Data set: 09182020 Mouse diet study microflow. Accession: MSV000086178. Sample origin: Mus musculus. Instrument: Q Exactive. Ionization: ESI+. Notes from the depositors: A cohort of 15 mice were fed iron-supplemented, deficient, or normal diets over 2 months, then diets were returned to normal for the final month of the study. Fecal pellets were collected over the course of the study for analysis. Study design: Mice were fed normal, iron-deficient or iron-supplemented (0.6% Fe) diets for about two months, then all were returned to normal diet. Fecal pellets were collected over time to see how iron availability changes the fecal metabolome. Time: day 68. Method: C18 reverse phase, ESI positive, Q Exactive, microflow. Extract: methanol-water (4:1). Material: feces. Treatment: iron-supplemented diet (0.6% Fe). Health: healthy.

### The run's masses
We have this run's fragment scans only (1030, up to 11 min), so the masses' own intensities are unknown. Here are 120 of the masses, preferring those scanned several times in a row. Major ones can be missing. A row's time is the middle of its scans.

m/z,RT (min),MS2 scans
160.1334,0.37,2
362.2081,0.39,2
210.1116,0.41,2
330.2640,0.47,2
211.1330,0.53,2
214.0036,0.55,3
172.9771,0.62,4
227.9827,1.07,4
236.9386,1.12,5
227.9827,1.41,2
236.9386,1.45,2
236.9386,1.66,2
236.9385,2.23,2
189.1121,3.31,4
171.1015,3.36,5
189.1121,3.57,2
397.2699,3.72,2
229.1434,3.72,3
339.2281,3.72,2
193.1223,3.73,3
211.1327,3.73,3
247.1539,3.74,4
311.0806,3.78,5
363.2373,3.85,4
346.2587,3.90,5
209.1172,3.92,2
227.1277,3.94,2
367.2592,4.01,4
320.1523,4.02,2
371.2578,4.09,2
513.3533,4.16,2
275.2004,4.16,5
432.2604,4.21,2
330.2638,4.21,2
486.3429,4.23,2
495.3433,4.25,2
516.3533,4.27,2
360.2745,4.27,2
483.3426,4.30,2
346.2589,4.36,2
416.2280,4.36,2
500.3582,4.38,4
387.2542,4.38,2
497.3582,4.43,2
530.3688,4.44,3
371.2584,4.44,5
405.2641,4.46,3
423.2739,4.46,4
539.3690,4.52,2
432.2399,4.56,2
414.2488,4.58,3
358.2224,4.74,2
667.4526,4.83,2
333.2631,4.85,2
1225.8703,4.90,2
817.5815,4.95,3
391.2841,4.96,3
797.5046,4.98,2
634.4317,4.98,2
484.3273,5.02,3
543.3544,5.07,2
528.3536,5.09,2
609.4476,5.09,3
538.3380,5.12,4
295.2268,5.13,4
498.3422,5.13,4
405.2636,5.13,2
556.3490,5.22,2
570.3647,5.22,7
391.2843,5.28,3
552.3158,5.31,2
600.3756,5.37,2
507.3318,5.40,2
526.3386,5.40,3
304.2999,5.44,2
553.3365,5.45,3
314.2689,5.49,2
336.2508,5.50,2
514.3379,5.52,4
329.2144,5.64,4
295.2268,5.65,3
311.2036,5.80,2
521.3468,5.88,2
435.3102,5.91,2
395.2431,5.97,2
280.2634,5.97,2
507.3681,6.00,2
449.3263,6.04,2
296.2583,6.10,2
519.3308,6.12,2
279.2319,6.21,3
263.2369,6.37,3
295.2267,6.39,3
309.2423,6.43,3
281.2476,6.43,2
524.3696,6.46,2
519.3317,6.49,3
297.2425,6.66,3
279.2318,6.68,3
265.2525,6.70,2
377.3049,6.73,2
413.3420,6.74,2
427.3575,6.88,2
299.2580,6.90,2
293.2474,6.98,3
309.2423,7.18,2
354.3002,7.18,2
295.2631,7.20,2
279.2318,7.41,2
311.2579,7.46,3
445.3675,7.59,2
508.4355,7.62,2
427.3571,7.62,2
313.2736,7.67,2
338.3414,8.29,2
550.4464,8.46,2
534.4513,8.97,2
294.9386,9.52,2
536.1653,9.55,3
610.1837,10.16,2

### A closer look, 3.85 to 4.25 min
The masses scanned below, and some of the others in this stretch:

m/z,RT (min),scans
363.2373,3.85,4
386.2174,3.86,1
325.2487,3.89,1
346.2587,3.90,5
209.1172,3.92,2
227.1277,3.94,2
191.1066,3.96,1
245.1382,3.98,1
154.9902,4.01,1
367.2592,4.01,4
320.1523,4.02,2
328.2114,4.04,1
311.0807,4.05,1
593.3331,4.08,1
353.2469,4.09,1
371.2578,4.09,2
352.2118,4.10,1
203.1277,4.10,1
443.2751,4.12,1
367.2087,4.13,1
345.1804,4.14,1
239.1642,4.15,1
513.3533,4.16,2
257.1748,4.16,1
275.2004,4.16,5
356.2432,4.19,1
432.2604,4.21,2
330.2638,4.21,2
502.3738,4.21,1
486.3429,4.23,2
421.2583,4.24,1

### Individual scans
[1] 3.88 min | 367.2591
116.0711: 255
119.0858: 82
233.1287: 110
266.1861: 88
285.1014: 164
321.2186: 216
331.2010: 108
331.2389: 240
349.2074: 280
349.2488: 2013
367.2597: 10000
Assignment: Fragment formulas: 349.2488 C20H33N2O3+, 116.0711 C5H10NO2+. Ion formula probably C20H35N2O4+. Confidence 0.67.
Candidates for C20H34N2O4 [M+H]+, with the chance of each:
CCCCCCC1CCC2(NC(=O)NC2=O)C1CCCCCCC(=O)O 0.31
CCCCCC(O)C=CC1C(O)CC2N=C(NCCCCC(=O)O)CC21 (in silico) 0.06
O=C(CN1CCCC(C(=O)C2CCCCC2)C1)C1CCC(N(O)O)CC1 0.03
other 0.60

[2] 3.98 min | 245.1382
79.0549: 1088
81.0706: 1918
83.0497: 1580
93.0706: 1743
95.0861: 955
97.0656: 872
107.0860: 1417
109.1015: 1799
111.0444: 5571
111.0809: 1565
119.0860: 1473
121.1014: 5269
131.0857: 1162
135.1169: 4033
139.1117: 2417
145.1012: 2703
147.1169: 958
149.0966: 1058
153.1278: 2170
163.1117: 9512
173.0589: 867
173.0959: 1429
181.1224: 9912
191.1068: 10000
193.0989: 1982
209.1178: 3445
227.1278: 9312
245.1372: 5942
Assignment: Losses from the precursor: H2O to 227.1278, 2 H2O to 209.1178, 3 H2O to 191.1068, CH2O2 + H2O to 181.1224. Low-mass fragments fit 153.1278 C10H17O+, 139.1117 C9H15O+, 111.0444 C6H7O2+, 109.1015 C8H13+, 81.0706 C6H9+.

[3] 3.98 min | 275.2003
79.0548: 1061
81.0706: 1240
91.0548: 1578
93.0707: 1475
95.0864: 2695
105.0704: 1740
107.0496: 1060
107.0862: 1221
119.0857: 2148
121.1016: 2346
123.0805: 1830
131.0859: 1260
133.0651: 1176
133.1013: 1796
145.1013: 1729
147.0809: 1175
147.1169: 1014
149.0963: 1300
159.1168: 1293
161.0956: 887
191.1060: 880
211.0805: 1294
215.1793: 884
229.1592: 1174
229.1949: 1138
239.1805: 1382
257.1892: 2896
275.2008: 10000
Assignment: Losses from the precursor: 2 H2O to 239.1805, CH2O2 to 229.1949, C2H6O to 229.1592, C2H4O2 to 215.1793. Fragment formulas: 123.0805 C8H11O+, 119.0857 C9H11+, 105.0704 C8H9+, 95.0864 C7H11+. Composition C18H27O2+; not identified further. Confidence 1.00.

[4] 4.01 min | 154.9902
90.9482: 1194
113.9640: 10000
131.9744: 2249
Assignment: Likely inorganic or metal-containing ion. Confidence 0.80.

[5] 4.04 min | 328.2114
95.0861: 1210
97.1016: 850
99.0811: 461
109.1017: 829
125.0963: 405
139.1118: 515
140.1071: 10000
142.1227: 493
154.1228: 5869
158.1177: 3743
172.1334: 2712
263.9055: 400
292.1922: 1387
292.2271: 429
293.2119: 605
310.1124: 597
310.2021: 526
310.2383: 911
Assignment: Composition C17H30NO5+; not identified further. Confidence 0.99.

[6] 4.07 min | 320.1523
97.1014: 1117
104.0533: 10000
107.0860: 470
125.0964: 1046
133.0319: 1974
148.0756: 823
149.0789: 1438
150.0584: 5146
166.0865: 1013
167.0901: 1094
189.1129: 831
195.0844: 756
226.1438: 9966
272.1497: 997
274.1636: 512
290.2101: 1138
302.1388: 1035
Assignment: Assigned product ions: 226.1438 C12H20NO3+, 167.0901 C10H15S+, 150.0584 C5H12NO2S+, 133.0319 C5H9O2S+, 104.0533 C4H10NS+, 97.1014 C7H13+. Likely formula C14H25NO5S ([M+H]+, ion C14H26NO5S+). Confidence 0.99.
Candidates for C14H25NO5S [M+H]+, with the chance of each:
CSCCC(NC(=O)CCCCCCCC(=O)O)C(=O)O (in silico) 0.22
other 0.78

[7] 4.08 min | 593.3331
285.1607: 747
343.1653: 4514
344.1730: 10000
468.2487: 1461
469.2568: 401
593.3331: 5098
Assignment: Assigned ions: 343.1653 C19H23N2O4+, 285.1607 C17H21N2O2+. Likely formula C33H44N4O6 ([M+H]+, ion C33H45N4O6+). Confidence 0.74. Likely class: Tetrapyrroles and derivatives.
Candidates for C33H44N4O6 [M+H]+, with the chance of each:
CCC1=C(C)C(Cc2[nH]c(C=C3N=C(CC4NC(=O)C(C)C4CC)C(C)=C3CCC(=O)O)c(CCC(=O)O)c2C)NC1=O (in silico) 0.16
other 0.84

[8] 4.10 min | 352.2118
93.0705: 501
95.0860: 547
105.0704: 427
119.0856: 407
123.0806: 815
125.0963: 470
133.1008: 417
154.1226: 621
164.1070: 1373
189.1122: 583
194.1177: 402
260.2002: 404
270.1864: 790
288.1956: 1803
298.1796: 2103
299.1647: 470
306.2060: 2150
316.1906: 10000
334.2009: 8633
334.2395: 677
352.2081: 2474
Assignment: Fragment formulas: 270.1864 C18H24NO+, 164.1070 C10H14NO+, 123.0806 C8H11O+. Composition C19H30NO5+; not identified further.

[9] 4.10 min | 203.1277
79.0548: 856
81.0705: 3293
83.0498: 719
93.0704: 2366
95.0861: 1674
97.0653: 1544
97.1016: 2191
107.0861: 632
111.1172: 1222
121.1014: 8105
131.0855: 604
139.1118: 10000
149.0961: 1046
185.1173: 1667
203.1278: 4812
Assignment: Fragment formulas: 139.1118 C9H15O+, 97.1016 C7H13+, 93.0704 C7H9+, 81.0705 C6H9+. C10H18O4, [M+H]+: Sebacic acid or an isomer (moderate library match). O=C(O)CCCCCCCCC(=O)O In shorthand, FA 10:1;O2.

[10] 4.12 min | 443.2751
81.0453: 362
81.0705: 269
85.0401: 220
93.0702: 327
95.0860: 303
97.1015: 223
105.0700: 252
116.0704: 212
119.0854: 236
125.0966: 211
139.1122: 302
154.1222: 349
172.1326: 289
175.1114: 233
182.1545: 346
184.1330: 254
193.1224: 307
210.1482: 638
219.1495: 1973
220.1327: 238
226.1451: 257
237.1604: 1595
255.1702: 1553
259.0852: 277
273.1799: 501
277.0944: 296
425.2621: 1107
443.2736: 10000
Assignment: Low-mass fragments fit 139.1122 C9H15O+, 95.0860 C7H11+, 93.0702 C7H9+, 81.0705 C6H9+, 81.0453 C4H5N2+.

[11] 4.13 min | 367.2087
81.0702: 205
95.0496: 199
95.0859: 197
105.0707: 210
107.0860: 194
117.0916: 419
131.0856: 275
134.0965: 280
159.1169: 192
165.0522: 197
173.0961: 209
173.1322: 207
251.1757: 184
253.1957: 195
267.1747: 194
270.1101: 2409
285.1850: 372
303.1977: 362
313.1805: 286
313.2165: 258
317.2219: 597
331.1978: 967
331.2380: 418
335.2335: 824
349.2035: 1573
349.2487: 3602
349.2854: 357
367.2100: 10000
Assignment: Ion formula probably C18H32NaO6+. This spectrum alone may not be enough to confirm it.

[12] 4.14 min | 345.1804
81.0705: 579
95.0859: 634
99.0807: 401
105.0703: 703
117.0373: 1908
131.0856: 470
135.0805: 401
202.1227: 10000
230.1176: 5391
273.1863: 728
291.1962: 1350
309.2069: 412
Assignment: Ion formula probably C19H25N2O4+. This spectrum alone may not be enough to confirm it. Confidence 0.57.
Candidates for C19H24N2O4 [M+H]+, with the chance of each:
CC(C)C(NC(=O)C=Cc1ccccc1)C(=O)N1CCCC1C(=O)O 0.09
O=C(O)C1CCCN1C(=O)C1CCCN1C(=O)CCc1ccccc1 (in silico) 0.04
other 0.87

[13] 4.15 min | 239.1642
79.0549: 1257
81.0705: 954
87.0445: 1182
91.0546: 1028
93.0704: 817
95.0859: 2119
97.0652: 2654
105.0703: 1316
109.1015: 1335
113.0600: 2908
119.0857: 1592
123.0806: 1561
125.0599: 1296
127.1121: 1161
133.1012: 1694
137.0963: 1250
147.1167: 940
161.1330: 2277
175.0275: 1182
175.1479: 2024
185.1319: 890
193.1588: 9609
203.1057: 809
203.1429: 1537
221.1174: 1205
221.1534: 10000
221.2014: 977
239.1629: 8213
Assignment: Assigned ions: 221.1534 C14H21O2+, 193.1588 C13H21O+. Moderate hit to 3,4-Dimethyl-5-pentyl-2-furanpropanoic acid, CCCCCc1oc(CCC(=O)O)c(C)c1C; C14H22O3 as [M+H]+. The formula is firmer than the structure.

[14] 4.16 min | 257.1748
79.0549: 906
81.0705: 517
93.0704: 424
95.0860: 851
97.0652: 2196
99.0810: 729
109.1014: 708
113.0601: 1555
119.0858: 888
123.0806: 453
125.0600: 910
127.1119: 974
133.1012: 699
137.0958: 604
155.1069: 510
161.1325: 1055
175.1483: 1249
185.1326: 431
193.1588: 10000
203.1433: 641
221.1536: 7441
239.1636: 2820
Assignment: Fragments: 221.1536 C14H21O2+, 193.1588 C13H21O+, 113.0601 C6H9O2+, 97.0652 C6H9O+. Composition C14H25O4+; not identified further. Confidence 1.00.

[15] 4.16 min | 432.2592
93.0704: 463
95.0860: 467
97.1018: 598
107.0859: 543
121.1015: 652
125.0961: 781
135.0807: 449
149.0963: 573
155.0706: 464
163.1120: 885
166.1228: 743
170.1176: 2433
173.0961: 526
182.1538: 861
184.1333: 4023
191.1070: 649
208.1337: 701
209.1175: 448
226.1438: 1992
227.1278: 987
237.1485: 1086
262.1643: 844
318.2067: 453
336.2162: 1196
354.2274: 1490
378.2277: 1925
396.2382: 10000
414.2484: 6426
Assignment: Low-mass fragments fit 166.1228 C10H16NO+, 163.1120 C11H15O+, 149.0963 C10H13O+, 125.0961 C8H13O+, 97.1018 C7H13+.

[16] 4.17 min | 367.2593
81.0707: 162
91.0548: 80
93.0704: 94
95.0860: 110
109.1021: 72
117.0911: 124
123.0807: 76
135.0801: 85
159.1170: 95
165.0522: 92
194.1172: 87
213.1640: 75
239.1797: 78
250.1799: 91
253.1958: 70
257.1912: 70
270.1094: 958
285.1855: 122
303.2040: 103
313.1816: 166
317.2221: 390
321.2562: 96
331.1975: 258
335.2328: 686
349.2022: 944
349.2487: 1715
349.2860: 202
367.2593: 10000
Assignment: Fragments: 349.2487 C20H33N2O3+, 81.0707 C6H9+. Ion formula probably C20H35N2O4+.

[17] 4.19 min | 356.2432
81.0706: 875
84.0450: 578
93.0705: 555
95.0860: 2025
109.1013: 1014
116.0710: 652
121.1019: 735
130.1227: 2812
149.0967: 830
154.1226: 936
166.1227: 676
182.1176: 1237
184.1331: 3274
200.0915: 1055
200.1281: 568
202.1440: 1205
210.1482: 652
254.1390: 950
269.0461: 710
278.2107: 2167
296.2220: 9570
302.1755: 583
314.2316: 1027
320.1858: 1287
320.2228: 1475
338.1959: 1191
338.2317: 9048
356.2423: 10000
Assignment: Fragments: 296.2220 C17H30NO3+, 184.1331 C10H18NO2+. Composition C19H34NO5+; not identified further. Confidence 0.99.

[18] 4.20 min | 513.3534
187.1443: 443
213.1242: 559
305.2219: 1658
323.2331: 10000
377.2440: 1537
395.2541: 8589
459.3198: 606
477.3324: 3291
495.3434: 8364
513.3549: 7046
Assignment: Fragment formulas: 495.3434 C27H47N2O6+, 395.2541 C21H35N2O5+, 323.2331 C18H31N2O3+. Ion formula probably C27H49N2O7+. Confidence 0.66.

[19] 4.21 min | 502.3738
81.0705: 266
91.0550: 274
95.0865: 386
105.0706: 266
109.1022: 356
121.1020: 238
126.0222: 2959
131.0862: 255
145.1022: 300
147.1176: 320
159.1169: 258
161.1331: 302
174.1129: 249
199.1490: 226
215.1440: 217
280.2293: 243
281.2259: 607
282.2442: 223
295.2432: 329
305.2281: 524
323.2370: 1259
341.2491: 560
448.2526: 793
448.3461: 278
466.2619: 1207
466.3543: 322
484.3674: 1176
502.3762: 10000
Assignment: Losses from the precursor: 2 H2O to 466.3543. Low-mass fragments fit 161.1331 C12H17+, 159.1169 C12H15+, 105.0706 C8H9+, 91.0550 C7H7+, 81.0705 C6H9+.

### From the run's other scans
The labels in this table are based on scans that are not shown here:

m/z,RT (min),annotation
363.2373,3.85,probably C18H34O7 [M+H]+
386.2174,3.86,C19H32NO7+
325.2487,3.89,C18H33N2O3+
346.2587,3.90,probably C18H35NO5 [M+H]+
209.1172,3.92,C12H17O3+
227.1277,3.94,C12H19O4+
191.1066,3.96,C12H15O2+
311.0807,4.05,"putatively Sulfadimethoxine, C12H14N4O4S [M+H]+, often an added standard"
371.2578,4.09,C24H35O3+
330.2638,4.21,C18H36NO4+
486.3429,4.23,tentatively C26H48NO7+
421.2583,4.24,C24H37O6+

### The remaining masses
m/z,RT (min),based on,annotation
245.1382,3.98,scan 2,not assigned
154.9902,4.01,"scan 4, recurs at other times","probably an inorganic or metal-containing ion (perhaps background, or a peak's tail)"
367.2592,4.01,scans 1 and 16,tentatively C20H35N2O4+
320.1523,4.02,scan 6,probably C14H25NO5S [M+H]+
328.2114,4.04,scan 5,C17H30NO5+
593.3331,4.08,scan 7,probably C33H44N4O6 [M+H]+
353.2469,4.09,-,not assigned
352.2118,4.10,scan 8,probably C19H30NO5+
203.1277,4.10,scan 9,"tentatively Sebacic acid or an isomer, C10H18O4 [M+H]+"
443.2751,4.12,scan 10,not assigned
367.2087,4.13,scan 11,tentatively C18H32NaO6+
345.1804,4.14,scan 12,tentatively C19H25N2O4+
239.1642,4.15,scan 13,"tentatively 3,4-Dimethyl-5-pentyl-2-furanpropanoic acid or an isomer, C14H22O3 [M+H]+"
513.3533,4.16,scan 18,tentatively C27H49N2O7+
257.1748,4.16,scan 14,C14H25O4+
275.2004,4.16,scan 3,C18H27O2+
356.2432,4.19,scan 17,C19H34NO5+
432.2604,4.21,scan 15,not assigned
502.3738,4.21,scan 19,not assigned